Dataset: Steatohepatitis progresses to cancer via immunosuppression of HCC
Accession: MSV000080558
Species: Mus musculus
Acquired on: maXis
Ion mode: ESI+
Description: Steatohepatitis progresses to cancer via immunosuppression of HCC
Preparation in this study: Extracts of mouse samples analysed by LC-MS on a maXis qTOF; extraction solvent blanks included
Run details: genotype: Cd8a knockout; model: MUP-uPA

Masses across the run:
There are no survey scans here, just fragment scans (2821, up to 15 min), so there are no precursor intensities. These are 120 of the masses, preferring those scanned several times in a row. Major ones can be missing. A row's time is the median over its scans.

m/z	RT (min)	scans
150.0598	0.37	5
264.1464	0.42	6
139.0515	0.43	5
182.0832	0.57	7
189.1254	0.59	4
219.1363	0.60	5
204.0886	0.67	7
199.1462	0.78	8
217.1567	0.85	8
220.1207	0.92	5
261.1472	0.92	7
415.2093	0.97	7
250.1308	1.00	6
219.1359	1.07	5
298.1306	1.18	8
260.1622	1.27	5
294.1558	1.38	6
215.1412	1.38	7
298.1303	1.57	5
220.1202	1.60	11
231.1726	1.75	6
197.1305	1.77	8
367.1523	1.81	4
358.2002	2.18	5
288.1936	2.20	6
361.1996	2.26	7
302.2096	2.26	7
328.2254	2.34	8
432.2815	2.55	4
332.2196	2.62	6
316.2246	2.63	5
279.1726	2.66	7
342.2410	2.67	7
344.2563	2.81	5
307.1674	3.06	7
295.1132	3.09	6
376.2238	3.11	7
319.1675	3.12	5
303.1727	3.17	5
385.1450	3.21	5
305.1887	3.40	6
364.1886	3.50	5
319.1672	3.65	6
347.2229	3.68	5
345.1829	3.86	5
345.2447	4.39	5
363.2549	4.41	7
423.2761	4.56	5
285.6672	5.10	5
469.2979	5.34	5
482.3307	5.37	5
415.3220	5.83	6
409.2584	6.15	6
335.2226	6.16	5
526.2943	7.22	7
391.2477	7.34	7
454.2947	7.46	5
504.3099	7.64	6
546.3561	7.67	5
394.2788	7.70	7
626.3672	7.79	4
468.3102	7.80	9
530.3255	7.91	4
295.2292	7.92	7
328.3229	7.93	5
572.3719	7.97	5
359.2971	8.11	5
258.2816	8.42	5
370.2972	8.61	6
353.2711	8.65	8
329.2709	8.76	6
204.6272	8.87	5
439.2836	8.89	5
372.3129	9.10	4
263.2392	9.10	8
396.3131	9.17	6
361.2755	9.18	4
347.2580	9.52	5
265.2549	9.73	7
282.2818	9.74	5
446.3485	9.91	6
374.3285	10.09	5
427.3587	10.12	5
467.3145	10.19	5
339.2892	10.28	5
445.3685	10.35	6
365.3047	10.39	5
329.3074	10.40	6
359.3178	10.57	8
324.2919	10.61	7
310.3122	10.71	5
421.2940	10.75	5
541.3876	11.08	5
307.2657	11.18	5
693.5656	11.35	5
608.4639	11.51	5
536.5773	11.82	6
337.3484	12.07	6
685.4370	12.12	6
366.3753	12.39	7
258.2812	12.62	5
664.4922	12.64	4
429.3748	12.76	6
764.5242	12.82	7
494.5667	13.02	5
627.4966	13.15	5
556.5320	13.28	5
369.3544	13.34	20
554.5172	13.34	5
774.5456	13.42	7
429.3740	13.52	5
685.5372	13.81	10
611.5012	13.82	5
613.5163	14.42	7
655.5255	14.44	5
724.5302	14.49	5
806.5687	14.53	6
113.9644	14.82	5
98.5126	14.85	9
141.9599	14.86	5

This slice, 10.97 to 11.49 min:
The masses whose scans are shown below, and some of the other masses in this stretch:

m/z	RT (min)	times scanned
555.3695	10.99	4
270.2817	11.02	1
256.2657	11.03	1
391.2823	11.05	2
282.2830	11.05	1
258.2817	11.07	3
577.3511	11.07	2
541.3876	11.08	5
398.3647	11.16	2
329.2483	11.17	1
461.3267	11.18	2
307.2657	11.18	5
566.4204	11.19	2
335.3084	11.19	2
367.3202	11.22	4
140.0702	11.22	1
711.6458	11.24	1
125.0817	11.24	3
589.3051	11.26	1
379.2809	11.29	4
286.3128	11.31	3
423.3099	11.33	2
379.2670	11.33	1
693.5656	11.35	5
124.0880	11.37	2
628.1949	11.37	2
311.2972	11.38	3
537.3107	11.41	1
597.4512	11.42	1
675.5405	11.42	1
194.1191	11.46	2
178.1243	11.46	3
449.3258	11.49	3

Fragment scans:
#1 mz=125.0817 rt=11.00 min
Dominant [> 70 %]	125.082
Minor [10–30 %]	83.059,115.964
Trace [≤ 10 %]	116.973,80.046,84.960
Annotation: Ion formula probably C5H9N4+. This scan alone may not settle the call.

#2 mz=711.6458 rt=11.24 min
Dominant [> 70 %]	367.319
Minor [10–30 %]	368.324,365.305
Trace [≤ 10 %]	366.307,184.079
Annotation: Ion formula probably C42H88NaO6+.

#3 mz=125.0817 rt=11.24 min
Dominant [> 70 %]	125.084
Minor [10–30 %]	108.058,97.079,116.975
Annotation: Ion formula probably C5H9N4+. This scan alone may not settle the call.

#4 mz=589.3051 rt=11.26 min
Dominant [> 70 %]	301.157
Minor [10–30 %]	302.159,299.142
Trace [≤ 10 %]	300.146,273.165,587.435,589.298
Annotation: Ion C33H41N4O6+, likely [M+H]+ of C33H40N4O6; structure open. Class: Tetrapyrroles and derivatives.
Candidates for C33H40N4O6 [M+H]+, with the chance of each: CCC1=C(C)C(=Cc2[nH]c(Cc3[nH]c(C=C4NC(=O)C(CC)=C4C)c(C)c3CCC(=O)O)c(CCC(=O)O)c2C)NC1=O (0.25) | CCC1=C(C)C(=Cc2[nH]c(Cc3[nH]c(C=C4NC(=O)C(C)=C4CC)c(C)c3CCC(=O)O)c(CCC(=O)O)c2C)NC1=O (0.20) | CCC1=C(C)C(=O)N=C1Cc1[nH]c(Cc2[nH]c(CC3=NC(=O)C(C)=C3CC)c(C)c2CCC(=O)O)c(CCC(=O)O)c1C (0.06) | CCC1=C(C)C(=O)NC1=Cc1[nH]c(Cc2[nH]c(CC3=NC(=O)C(C)=C3CC)c(CCC(=O)O)c2C)c(C)c1CCC(=O)O (0.04) | other (0.45)
Peak assignments: m/z 273.165 C21H21+ | m/z 300.146 C14H22NO6+ | m/z 301.157 C17H21N2O3+

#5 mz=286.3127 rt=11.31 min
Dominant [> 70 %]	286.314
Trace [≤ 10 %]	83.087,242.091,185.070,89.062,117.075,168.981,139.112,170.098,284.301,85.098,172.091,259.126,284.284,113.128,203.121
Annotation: Ion formula probably C18H40NO+. This scan alone may not settle the call.

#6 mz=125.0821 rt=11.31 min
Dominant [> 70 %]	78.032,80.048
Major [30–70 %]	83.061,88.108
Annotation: Ion formula probably C5H9N4+. This scan alone may not settle the call.

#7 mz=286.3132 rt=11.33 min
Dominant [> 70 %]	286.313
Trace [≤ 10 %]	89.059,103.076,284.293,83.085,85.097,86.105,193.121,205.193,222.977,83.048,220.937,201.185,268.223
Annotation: Ion formula probably C18H40NO+. This scan alone may not settle the call.

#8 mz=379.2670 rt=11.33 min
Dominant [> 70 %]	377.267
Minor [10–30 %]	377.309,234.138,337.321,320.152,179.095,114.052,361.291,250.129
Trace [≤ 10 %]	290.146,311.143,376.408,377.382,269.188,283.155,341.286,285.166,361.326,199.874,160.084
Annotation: Ion formula probably C24H36NaO2+. Another ion of the same compound would help confirm this.

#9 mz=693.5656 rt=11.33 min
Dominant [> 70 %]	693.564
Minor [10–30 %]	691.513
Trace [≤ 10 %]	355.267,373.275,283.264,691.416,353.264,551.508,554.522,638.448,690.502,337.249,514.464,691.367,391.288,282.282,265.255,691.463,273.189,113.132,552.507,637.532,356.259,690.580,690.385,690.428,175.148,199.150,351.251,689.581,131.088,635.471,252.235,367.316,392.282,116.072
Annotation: Small ions: 116.072 C5H10NO2+, 113.132 C8H17+.

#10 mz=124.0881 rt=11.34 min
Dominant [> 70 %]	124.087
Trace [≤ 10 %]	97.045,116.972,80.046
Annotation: Ion formula probably C6H10N3+. This scan alone may not settle the call.

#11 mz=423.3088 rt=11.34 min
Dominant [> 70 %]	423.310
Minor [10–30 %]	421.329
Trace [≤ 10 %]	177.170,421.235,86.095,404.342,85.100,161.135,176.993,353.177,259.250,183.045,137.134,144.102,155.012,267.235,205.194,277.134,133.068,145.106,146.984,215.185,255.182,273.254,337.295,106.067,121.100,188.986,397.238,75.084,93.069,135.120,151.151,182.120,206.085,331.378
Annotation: Small ions: 151.151 C11H19+, 137.134 C10H17+.

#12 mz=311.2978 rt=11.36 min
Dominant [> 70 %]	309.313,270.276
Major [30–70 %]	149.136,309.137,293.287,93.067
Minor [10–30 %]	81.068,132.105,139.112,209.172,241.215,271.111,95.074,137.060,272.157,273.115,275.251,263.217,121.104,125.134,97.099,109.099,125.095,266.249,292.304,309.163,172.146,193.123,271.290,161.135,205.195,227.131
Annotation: Ion formula probably C20H39O2+. This scan alone may not settle the call. Much of the strong signal is not assigned to this ion.

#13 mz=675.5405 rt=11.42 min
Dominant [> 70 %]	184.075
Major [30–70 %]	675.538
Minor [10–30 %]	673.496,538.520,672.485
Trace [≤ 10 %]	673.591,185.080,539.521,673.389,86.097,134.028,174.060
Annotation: A weak lead: SM 32:1;O2, C37H75N2O6P, [M+H]+.
Peak assignments: m/z 86.097 C5H12N+

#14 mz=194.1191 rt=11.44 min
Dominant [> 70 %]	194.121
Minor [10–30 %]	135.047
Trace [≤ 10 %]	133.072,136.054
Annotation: Ion formula C11H16NO2+; adduct and structure open. This scan alone may not settle the call.
Peak assignments: m/z 135.047 C8H7O2+ (loss of C3H9N) | m/z 194.121 C11H16NO2+ precursor

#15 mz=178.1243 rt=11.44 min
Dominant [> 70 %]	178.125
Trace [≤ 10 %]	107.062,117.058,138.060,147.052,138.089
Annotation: Ion formula probably C11H16NO+.

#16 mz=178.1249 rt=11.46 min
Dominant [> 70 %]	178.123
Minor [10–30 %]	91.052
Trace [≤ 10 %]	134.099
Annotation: Ion formula C11H16NO+; adduct and structure open. This scan alone may not settle the call.

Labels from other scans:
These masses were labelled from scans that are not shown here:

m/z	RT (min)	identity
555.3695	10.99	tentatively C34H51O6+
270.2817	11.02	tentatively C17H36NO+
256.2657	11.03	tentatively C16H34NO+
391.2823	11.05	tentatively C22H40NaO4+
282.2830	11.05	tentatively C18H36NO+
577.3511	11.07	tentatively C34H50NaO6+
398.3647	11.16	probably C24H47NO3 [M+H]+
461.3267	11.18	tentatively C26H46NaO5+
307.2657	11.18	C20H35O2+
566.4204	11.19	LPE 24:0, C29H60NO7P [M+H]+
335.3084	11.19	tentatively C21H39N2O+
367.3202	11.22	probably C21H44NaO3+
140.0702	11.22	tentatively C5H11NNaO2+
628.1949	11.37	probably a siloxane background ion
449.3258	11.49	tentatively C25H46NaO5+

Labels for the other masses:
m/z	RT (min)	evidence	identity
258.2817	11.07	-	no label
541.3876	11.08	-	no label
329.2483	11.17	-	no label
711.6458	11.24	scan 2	tentatively C42H88NaO6+
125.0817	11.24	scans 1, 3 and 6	tentatively C5H9N4+
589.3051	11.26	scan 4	probably C33H40N4O6 [M+H]+
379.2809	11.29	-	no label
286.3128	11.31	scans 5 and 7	tentatively C18H40NO+
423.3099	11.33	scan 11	no label
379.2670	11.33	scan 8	tentatively C24H36NaO2+
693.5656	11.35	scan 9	no label
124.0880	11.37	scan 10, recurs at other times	tentatively C6H10N3+ (perhaps background, or a peak's tail)
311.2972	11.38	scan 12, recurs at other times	tentatively C20H39O2+ (the spectrum may be mixed) (perhaps background, or a peak's tail)
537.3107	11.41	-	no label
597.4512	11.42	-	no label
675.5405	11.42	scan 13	tentatively SM 32:1;O2, C37H75N2O6P [M+H]+
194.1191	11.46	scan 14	probably C11H16NO2+
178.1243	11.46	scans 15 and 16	tentatively C11H16NO+